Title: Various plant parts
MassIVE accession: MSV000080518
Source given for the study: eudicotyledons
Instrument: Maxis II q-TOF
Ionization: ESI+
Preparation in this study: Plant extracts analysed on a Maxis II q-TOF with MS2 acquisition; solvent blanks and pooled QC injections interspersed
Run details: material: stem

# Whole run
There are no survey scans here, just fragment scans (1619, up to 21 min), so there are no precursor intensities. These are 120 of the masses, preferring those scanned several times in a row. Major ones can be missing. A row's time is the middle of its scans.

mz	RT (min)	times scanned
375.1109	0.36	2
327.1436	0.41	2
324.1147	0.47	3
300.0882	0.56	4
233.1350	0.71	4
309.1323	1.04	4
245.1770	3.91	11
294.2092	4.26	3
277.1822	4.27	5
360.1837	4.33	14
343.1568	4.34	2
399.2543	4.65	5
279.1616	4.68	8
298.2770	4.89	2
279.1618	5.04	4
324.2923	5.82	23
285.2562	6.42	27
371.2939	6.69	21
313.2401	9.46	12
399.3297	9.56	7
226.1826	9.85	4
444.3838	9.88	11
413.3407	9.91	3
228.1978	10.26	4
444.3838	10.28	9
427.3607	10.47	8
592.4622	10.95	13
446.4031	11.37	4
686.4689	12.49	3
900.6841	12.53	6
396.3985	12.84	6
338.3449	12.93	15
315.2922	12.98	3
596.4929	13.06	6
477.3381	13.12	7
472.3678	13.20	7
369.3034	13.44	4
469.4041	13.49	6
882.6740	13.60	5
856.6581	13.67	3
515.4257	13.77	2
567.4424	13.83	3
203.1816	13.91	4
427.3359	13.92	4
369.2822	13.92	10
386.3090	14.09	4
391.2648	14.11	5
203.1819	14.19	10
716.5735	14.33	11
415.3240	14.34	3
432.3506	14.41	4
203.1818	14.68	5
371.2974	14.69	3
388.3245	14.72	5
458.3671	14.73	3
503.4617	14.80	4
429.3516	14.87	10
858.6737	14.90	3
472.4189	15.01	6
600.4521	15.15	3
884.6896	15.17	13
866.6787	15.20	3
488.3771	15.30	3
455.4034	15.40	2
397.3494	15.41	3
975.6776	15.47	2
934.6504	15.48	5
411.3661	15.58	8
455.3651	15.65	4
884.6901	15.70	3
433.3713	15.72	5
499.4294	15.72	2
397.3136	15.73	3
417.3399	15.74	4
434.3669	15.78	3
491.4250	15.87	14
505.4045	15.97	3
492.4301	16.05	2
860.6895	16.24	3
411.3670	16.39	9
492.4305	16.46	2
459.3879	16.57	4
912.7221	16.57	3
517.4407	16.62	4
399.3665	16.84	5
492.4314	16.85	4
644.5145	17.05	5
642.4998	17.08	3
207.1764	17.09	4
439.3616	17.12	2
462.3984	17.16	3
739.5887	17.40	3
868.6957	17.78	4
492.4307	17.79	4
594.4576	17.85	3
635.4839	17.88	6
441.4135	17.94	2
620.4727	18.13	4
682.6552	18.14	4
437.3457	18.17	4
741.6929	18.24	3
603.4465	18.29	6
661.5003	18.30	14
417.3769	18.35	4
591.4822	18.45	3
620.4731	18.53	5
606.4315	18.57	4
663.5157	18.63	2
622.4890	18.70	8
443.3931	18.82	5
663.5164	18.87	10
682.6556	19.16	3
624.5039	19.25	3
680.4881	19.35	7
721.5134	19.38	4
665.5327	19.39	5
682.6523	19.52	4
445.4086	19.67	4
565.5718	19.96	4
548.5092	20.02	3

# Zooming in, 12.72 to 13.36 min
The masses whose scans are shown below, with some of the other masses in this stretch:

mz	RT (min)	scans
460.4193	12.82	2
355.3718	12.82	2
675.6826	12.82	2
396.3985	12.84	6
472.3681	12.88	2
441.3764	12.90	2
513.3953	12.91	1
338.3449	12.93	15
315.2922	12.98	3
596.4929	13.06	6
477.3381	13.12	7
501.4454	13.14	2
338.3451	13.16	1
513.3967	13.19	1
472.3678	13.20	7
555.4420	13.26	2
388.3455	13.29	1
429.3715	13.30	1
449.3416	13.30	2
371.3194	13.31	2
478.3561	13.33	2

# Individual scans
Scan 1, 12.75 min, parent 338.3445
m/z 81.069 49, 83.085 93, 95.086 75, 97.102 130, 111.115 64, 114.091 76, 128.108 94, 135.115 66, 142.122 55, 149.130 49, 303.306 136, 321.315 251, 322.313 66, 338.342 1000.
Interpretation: Best ion formula, uncertain: C22H44NO+. A better scan would help confirm this.
Fragment ions:
- 81.069 C6H9+
- 83.085 C6H11+
- 95.086 C7H11+
- 97.102 C7H13+
- 111.115 C8H15+
- 114.091 C6H12NO+
- 128.108 C7H14NO+
- 135.115 C10H15+
- 142.122 C8H16NO+
- 303.306 C22H39+ (loss of H2O + NH3)
- 321.315 C22H41O+ (loss of NH3)
- 322.313 C21H40NO+ (loss of CH4)
- 338.342 precursor

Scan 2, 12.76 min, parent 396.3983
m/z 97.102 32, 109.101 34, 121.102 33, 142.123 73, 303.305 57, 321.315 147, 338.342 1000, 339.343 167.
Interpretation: Best ion formula, uncertain: C24H50N3O+. Another ion of the same compound would help confirm this.
Fragment ions:
- 142.123 C8H16NO+
- 303.305 C22H39+
- 321.315 C22H41O+ (loss of C2H9N3)
- 338.342 C22H44NO+ (loss of C2H6N2)

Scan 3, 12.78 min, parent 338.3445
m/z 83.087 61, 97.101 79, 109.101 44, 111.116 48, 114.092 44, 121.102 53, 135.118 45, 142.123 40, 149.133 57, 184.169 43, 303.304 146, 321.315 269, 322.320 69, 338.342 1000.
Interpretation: Ion formula C22H44NO+; adduct and structure open.
Fragment ions:
- 83.087 C6H11+
- 97.101 C7H13+
- 109.101 C8H13+
- 111.116 C8H15+
- 114.092 C6H12NO+
- 135.118 C10H15+
- 142.123 C8H16NO+
- 184.169 C11H22NO+
- 303.304 C22H39+ (loss of H2O + NH3)
- 321.315 C22H41O+ (loss of NH3)
- 338.342 precursor

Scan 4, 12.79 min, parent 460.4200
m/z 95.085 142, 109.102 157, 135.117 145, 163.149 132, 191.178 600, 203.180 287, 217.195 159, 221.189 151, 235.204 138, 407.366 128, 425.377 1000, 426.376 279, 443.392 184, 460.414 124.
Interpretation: Ion formula C30H54NO2+; adduct and structure open.
Fragment ions:
- 95.085 C7H11+
- 109.102 C8H13+
- 135.117 C10H15+
- 163.149 C12H19+
- 191.178 C14H23+
- 203.180 C15H23+
- 217.195 C16H25+
- 221.189 C15H25O+
- 235.204 C16H27O+
- 407.366 C30H47+ (loss of 2 H2O + NH3)
- 425.377 C30H49O+ (loss of H2O + NH3)
- 426.376 C29H48NO+
- 443.392 C30H51O2+ (loss of NH3)
- 460.414 precursor

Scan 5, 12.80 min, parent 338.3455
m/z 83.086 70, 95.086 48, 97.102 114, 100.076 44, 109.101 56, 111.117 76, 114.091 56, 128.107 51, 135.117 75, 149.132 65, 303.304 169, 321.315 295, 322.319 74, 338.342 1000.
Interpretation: Likely formula C22H43NO ([M+H]+, ion C22H44NO+). Class: Fatty Acyls.
Fragment ions:
- 83.086 C6H11+
- 95.086 C7H11+
- 97.102 C7H13+
- 100.076 C5H10NO+
- 109.101 C8H13+
- 111.117 C8H15+
- 114.091 C6H12NO+
- 128.107 C7H14NO+
- 135.117 C10H15+
- 303.304 C22H39+ (loss of H2O + NH3)
- 321.315 C22H41O+ (loss of NH3)
- 338.342 precursor

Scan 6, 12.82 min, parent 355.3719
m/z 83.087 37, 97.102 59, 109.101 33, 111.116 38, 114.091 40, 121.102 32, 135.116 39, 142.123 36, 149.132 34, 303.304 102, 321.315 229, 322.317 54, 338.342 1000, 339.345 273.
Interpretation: Precursor loses NH3 to 338.342. Formula candidates: C22H47N2O+, score 0.52. Top candidate: [M+H]+ of C22H46N2O. Assuming C22H47N2O+: fragment formulas: 338.342 C22H44NO+, 97.102 C7H13+. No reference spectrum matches.

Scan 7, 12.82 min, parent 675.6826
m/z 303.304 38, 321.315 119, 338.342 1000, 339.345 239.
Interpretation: Ion formula C44H87N2O2+; adduct and structure open. Class: Fatty Acyls.
Fragment ions:
- 321.315 C22H41O+
- 338.342 C22H44NO+

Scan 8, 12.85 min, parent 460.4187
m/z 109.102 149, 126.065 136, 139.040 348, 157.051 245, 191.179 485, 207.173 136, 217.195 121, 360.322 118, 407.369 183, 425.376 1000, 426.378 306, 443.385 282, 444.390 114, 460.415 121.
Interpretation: Best ion formula, uncertain: C30H54NO2+. A better scan would help confirm this.
Fragment ions:
- 109.102 C8H13+
- 191.179 C14H23+
- 207.173 C14H23O+
- 217.195 C16H25+
- 360.322 C24H42NO+
- 407.369 C30H47+ (loss of 2 H2O + NH3)
- 425.376 C30H49O+ (loss of H2O + NH3)
- 443.385 C30H51O2+ (loss of NH3)
- 460.415 precursor

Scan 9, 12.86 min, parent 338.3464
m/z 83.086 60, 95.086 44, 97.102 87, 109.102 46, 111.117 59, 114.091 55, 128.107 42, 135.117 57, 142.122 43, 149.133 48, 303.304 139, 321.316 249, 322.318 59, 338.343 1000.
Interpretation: Likely formula C22H43NO ([M+H]+, ion C22H44NO+). Class: Fatty Acyls.
Fragment ions:
- 83.086 C6H11+
- 95.086 C7H11+
- 97.102 C7H13+
- 109.102 C8H13+
- 111.117 C8H15+
- 114.091 C6H12NO+
- 128.107 C7H14NO+
- 135.117 C10H15+
- 142.122 C8H16NO+
- 303.304 C22H39+ (loss of H2O + NH3)
- 321.316 C22H41O+ (loss of NH3)
- 338.343 precursor

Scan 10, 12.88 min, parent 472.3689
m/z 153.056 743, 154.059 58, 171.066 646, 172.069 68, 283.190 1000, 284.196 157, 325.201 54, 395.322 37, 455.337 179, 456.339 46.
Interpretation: Best ion formula, uncertain: C26H50NO6+. A better scan would help confirm this.
Fragment ions:
- 153.056 C8H9O3+
- 171.066 C8H11O4+
- 283.190 C16H27O4+
- 455.337 C26H47O6+ (loss of NH3)

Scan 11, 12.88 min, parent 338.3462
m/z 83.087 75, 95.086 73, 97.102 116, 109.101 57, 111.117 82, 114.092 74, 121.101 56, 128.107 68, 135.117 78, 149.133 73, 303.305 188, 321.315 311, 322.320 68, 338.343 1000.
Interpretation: Likely formula C22H43NO ([M+H]+, ion C22H44NO+). Class: Fatty Acyls.
Fragment ions:
- 83.087 C6H11+
- 95.086 C7H11+
- 97.102 C7H13+
- 109.101 C8H13+
- 111.117 C8H15+
- 114.092 C6H12NO+
- 128.107 C7H14NO+
- 135.117 C10H15+
- 303.305 C22H39+ (loss of H2O + NH3)
- 321.315 C22H41O+ (loss of NH3)
- 338.343 precursor

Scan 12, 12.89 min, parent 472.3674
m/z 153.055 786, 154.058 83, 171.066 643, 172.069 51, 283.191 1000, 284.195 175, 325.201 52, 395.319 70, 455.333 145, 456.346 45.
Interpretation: Best ion formula, uncertain: C26H50NO6+. A better scan would help confirm this.
Fragment ions:
- 153.055 C8H9O3+
- 171.066 C8H11O4+
- 283.191 C16H27O4+
- 395.319 C24H43O4+ (loss of C2H7NO2)
- 455.333 C26H47O6+ (loss of NH3)

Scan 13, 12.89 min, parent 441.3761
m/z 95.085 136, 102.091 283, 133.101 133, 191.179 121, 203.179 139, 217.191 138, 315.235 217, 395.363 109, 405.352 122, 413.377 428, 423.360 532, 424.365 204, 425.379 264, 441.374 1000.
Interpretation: Best ion formula, uncertain: C30H49O2+.
Fragment ions:
- 95.085 C7H11+
- 133.101 C10H13+
- 191.179 C14H23+
- 203.179 C15H23+
- 395.363 C29H47+ (loss of CH2O2)
- 405.352 C30H45+ (loss of 2 H2O)
- 413.377 C29H49O+ (loss of CO)
- 423.360 C30H47O+ (loss of H2O)
- 441.374 precursor

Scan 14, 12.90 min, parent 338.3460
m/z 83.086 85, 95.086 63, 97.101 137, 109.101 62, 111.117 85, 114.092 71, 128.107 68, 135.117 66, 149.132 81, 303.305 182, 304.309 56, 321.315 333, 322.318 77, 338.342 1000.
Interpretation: Likely formula C22H43NO ([M+H]+, ion C22H44NO+). Class: Fatty Acyls.
Fragment ions:
- 83.086 C6H11+
- 95.086 C7H11+
- 97.101 C7H13+
- 109.101 C8H13+
- 111.117 C8H15+
- 114.092 C6H12NO+
- 128.107 C7H14NO+
- 135.117 C10H15+
- 303.305 C22H39+ (loss of H2O + NH3)
- 321.315 C22H41O+ (loss of NH3)
- 338.342 precursor

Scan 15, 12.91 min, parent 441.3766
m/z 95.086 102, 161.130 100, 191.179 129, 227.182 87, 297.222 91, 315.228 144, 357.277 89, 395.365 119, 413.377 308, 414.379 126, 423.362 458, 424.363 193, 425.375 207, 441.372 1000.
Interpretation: Best ion formula, uncertain: C30H49O2+.
Fragment ions:
- 95.086 C7H11+
- 161.130 C12H17+
- 191.179 C14H23+
- 297.222 C21H29O+
- 315.228 C21H31O2+
- 357.277 C24H37O2+ (loss of C6H12)
- 395.365 C29H47+ (loss of CH2O2)
- 413.377 C29H49O+ (loss of CO)
- 423.362 C30H47O+ (loss of H2O)
- 441.372 precursor

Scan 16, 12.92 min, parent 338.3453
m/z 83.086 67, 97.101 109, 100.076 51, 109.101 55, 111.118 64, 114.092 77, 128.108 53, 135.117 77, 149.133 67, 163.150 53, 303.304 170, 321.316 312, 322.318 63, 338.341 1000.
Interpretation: Likely formula C22H43NO ([M+H]+, ion C22H44NO+). Class: Fatty Acyls.
Fragment ions:
- 83.086 C6H11+
- 97.101 C7H13+
- 100.076 C5H10NO+
- 109.101 C8H13+
- 111.118 C8H15+
- 114.092 C6H12NO+
- 128.108 C7H14NO+
- 135.117 C10H15+
- 163.150 C12H19+
- 303.304 C22H39+ (loss of H2O + NH3)
- 321.316 C22H41O+ (loss of NH3)
- 338.341 precursor

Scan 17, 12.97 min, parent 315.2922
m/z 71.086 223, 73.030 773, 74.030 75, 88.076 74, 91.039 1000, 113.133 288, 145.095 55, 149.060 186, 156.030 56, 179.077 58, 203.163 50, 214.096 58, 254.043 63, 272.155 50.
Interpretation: Likely formula C19H38O3 ([M+H]+, ion C19H39O3+). A better scan would help confirm this.
Fragment ions:
- 71.086 C5H11+
- 91.039 C3H7O3+
- 113.133 C8H17+
- 203.163 C11H23O3+

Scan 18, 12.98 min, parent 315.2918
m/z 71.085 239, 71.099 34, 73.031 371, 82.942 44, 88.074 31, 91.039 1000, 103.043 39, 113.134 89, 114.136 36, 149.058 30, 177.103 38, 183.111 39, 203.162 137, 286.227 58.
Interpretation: Best ion formula, uncertain: C19H39O3+.
Fragment ions:
- 71.085 C5H11+
- 91.039 C3H7O3+
- 113.134 C8H17+
- 203.162 C11H23O3+

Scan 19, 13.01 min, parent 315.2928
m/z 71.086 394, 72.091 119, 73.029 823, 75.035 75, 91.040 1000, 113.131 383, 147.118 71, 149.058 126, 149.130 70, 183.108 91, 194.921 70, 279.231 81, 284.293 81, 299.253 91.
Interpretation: Likely formula C19H38O3 ([M+H]+, ion C19H39O3+). A better scan would help confirm this.
Fragment ions:
- 71.086 C5H11+
- 73.029 C3H5O2+
- 91.040 C3H7O3+
- 113.131 C8H17+
- 147.118 C11H15+

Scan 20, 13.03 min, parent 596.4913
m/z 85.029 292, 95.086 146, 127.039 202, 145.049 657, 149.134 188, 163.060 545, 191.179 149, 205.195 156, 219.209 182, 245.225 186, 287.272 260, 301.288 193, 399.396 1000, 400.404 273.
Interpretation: [M+NH4]+ of C35H62O6; a weak lead is CCC(CCC(C)C1CCC2C3CCC4CC(OC5OC(CO)C(O)C(O)C5O)CCC4(C)C3CCC12C)C(C)C or something close to it. Class: Steroids and steroid derivatives.
Possible structures for C35H62O6 [M+NH4]+ (probability):
- CCC(CCC(C)C1CCC2C3CCC4CC(OC5OC(CO)C(O)C(O)C5O)CCC4(C)C3CCC12C)C(C)C (20%)
- not listed (80%)
Fragment ions:
- 85.029 C4H5O2+
- 95.086 C7H11+
- 127.039 C6H7O3+
- 145.049 C6H9O4+
- 163.060 C6H11O5+
- 191.179 C14H23+
- 205.195 C15H25+
- 219.209 C16H27+
- 245.225 C18H29+
- 287.272 C21H35+
- 301.288 C22H37+
- 399.396 C29H51+

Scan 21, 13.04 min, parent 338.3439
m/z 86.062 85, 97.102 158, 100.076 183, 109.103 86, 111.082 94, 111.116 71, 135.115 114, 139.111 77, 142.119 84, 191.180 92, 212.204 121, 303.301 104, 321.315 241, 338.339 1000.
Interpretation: Likely the lipid FA 22:1 amide (C22H43NO, [M+H]+).

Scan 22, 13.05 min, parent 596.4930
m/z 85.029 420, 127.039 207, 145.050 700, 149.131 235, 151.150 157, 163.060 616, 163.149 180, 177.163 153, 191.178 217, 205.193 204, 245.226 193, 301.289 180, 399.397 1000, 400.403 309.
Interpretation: [M+NH4]+ of C35H62O6; a weak lead is CCC(CCC(C)C1CCC2C3CCC4CC(OC5OC(CO)C(O)C(O)C5O)CCC4(C)C3CCC12C)C(C)C or something close to it. Class: Steroids and steroid derivatives.
Possible structures for C35H62O6 [M+NH4]+ (probability):
- CCC(CCC(C)C1CCC2C3CCC4CC(OC5OC(CO)C(O)C(O)C5O)CCC4(C)C3CCC12C)C(C)C (20%)
- not listed (80%)
Fragment ions:
- 85.029 C4H5O2+
- 127.039 C6H7O3+
- 145.050 C6H9O4+
- 163.060 C6H11O5+
- 163.149 C12H19+
- 177.163 C13H21+
- 191.178 C14H23+
- 205.193 C15H25+
- 245.226 C18H29+
- 301.289 C22H37+
- 399.397 C29H51+

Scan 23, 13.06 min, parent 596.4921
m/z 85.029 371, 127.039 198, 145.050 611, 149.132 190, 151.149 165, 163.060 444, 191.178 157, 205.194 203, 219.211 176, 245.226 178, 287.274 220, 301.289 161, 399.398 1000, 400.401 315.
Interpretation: [M+NH4]+ of C35H62O6; a weak lead is CCC(CCC(C)C1CCC2C3CCC4CC(OC5OC(CO)C(O)C(O)C5O)CCC4(C)C3CCC12C)C(C)C or something close to it.
Possible structures for C35H62O6 [M+NH4]+ (probability):
- CCC(CCC(C)C1CCC2C3CCC4CC(OC5OC(CO)C(O)C(O)C5O)CCC4(C)C3CCC12C)C(C)C (20%)
- not listed (80%)
Fragment ions:
- 85.029 C4H5O2+
- 127.039 C6H7O3+
- 145.050 C6H9O4+
- 151.149 C11H19+
- 163.060 C6H11O5+
- 191.178 C14H23+
- 205.194 C15H25+
- 219.211 C16H27+
- 245.226 C18H29+
- 287.274 C21H35+
- 301.289 C22H37+
- 399.398 C29H51+

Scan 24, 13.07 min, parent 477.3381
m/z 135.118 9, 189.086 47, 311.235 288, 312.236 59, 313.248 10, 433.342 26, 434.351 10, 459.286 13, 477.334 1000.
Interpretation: Likely formula C30H46O3 ([M+Na]+, ion C30H46NaO3+). Another ion of the same compound would help confirm this.
Fragment ions:
- 189.086 C10H14NaO2+
- 433.342 C29H46NaO+ (loss of CO2)
- 477.334 precursor

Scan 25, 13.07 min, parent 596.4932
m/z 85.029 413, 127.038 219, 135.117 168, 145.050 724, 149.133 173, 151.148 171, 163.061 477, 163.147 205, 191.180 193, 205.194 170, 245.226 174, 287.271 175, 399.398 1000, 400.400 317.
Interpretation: [M+NH4]+ of C35H62O6; a weak lead is CCC(CCC(C)C1CCC2C3CCC4CC(OC5OC(CO)C(O)C(O)C5O)CCC4(C)C3CCC12C)C(C)C or something close to it. Class: Steroids and steroid derivatives.
Possible structures for C35H62O6 [M+NH4]+ (probability):
- CCC(CCC(C)C1CCC2C3CCC4CC(OC5OC(CO)C(O)C(O)C5O)CCC4(C)C3CCC12C)C(C)C (20%)
- not listed (80%)
Fragment ions:
- 85.029 C4H5O2+
- 127.038 C6H7O3+
- 135.117 C10H15+
- 145.050 C6H9O4+
- 151.148 C11H19+
- 163.061 C6H11O5+
- 163.147 C12H19+
- 191.180 C14H23+
- 205.194 C15H25+
- 245.226 C18H29+
- 287.271 C21H35+
- 399.398 C29H51+

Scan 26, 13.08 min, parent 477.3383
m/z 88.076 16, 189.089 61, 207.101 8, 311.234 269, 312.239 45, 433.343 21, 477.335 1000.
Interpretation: Likely formula C30H46O3 ([M+Na]+, ion C30H46NaO3+). Another ion of the same compound would help confirm this.
Fragment ions:
- 433.343 C29H46NaO+ (loss of CO2)
- 477.335 precursor

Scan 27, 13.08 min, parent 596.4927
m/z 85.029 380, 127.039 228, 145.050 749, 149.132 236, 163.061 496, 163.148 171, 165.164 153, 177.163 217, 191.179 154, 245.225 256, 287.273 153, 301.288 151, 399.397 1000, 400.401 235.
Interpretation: [M+NH4]+ of C35H62O6; a weak lead is CCC(CCC(C)C1CCC2C3CCC4CC(OC5OC(CO)C(O)C(O)C5O)CCC4(C)C3CCC12C)C(C)C or something close to it. Class: Steroids and steroid derivatives.
Possible structures for C35H62O6 [M+NH4]+ (probability):
- CCC(CCC(C)C1CCC2C3CCC4CC(OC5OC(CO)C(O)C(O)C5O)CCC4(C)C3CCC12C)C(C)C (20%)
- not listed (80%)
Fragment ions:
- 85.029 C4H5O2+
- 127.039 C6H7O3+
- 145.050 C6H9O4+
- 163.061 C6H11O5+
- 163.148 C12H19+
- 165.164 C12H21+
- 177.163 C13H21+
- 191.179 C14H23+
- 245.225 C18H29+
- 287.273 C21H35+
- 301.288 C22H37+
- 399.397 C29H51+

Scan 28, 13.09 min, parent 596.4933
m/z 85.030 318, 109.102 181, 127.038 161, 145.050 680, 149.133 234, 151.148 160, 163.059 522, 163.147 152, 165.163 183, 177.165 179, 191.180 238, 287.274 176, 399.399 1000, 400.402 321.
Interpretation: [M+NH4]+ of C35H62O6; a weak lead is CCC(CCC(C)C1CCC2C3CCC4CC(OC5OC(CO)C(O)C(O)C5O)CCC4(C)C3CCC12C)C(C)C or something close to it.
Possible structures for C35H62O6 [M+NH4]+ (probability):
- CCC(CCC(C)C1CCC2C3CCC4CC(OC5OC(CO)C(O)C(O)C5O)CCC4(C)C3CCC12C)C(C)C (20%)
- not listed (80%)
Fragment ions:
- 85.030 C4H5O2+
- 109.102 C8H13+
- 127.038 C6H7O3+
- 145.050 C6H9O4+
- 151.148 C11H19+
- 163.059 C6H11O5+
- 163.147 C12H19+
- 165.163 C12H21+
- 177.165 C13H21+
- 191.180 C14H23+
- 287.274 C21H35+
- 399.399 C29H51+

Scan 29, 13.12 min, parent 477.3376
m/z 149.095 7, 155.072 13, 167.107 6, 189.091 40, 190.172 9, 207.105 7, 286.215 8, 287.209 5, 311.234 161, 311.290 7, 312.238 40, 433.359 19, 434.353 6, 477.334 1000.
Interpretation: Likely formula C30H46O3 ([M+Na]+, ion C30H46NaO3+). Another ion of the same compound would help confirm this.
Fragment ions:
- 155.072 C8H11O3+
- 189.091 C12H13O2+
- 477.334 precursor

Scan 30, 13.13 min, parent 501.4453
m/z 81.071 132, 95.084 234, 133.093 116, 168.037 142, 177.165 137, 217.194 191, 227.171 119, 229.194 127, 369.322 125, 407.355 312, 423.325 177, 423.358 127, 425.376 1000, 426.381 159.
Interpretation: By mass alone: 81.071 C6H9+. Formula: undetermined. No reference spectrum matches.

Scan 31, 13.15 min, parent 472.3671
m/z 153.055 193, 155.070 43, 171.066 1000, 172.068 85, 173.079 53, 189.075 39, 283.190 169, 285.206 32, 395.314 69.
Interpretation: Best ion formula, uncertain: C26H50NO6+.
Fragment ions:
- 153.055 C8H9O3+
- 155.070 C8H11O3+
- 171.066 C8H11O4+
- 173.079 C8H13O4+
- 283.190 C16H27O4+
- 395.314 C24H43O4+ (loss of C2H7NO2)

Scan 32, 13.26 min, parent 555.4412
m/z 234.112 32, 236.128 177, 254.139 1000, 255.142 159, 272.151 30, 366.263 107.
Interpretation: Best ion formula, uncertain: C31H59N2O6+.
Fragment ions:
- 236.128 C13H18NO3+
- 254.139 C13H20NO4+
- 366.263 C21H36NO4+

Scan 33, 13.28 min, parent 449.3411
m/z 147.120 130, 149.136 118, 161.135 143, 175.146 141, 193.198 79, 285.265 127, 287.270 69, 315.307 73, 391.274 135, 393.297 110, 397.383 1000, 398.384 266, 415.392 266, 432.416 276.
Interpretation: Best ion formula, uncertain: C29H46NaO2+. Another ion of the same compound would help confirm this. Some main peaks are unassigned, so the spectrum may be mixed.

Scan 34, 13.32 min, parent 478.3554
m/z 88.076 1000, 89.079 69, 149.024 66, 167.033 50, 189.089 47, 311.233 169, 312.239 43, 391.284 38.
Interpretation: Best ion formula, uncertain: C28H48NO5+. Class: Steroids and steroid derivatives.
Possible structures for C28H47NO5 [M+H]+ (probability):
- CC(CCC(=O)N(CCO)CCO)C1CCC2C3C(=O)CC4CC(O)CCC4(C)C3CCC12C (in silico) (10%)
- not listed (90%)
Fragment ions:
- 88.076 C4H10NO+
- 149.024 C8H5O3+
- 167.033 C8H7O4+
- 189.089 C12H13O2+

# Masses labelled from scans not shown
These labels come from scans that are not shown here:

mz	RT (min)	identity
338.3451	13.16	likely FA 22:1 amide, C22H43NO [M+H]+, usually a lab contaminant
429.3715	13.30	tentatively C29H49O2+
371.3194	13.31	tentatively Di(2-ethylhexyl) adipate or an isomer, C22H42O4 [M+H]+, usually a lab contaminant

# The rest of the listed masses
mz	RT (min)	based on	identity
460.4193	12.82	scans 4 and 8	C30H54NO2+
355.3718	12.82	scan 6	no label
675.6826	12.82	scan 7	C44H87N2O2+
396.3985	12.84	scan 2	tentatively C24H50N3O+
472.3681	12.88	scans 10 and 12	tentatively C26H50NO6+
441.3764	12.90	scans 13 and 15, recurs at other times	tentatively C30H49O2+ (perhaps background, or a peak's tail)
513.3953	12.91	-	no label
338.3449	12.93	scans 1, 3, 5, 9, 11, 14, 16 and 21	likely FA 22:1 amide, C22H43NO [M+H]+, usually a lab contaminant
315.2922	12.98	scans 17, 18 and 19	probably C19H38O3 [M+H]+
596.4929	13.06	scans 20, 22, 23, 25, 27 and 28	tentatively CCC(CCC(C)C1CCC2C3CCC4CC(OC5OC(CO)C(O)C(O)C5O)CCC4(C)C3CCC12C)C(C)C or an isomer, C35H62O6 [M+NH4]+
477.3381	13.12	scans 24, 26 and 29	probably C30H46O3 [M+Na]+
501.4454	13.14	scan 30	no label
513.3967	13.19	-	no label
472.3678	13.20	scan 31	tentatively C26H50NO6+
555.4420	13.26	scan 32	tentatively C31H59N2O6+
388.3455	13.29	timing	probably [M+NH4]+ of the molecule that gives 371.3194 (tentatively Di(2-ethylhexyl) adipate or an isomer), usually a lab contaminant
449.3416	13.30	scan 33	tentatively C29H46NaO2+ (the spectrum may be mixed)
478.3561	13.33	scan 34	tentatively C28H48NO5+

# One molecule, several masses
- At 13.31 min, 2 masses probably come from one molecule, tentatively Di(2-ethylhexyl) adipate or an isomer (C22H42O4), usually a lab contaminant: 371.3194 [M+H]+ and 388.3455 [M+NH4]+.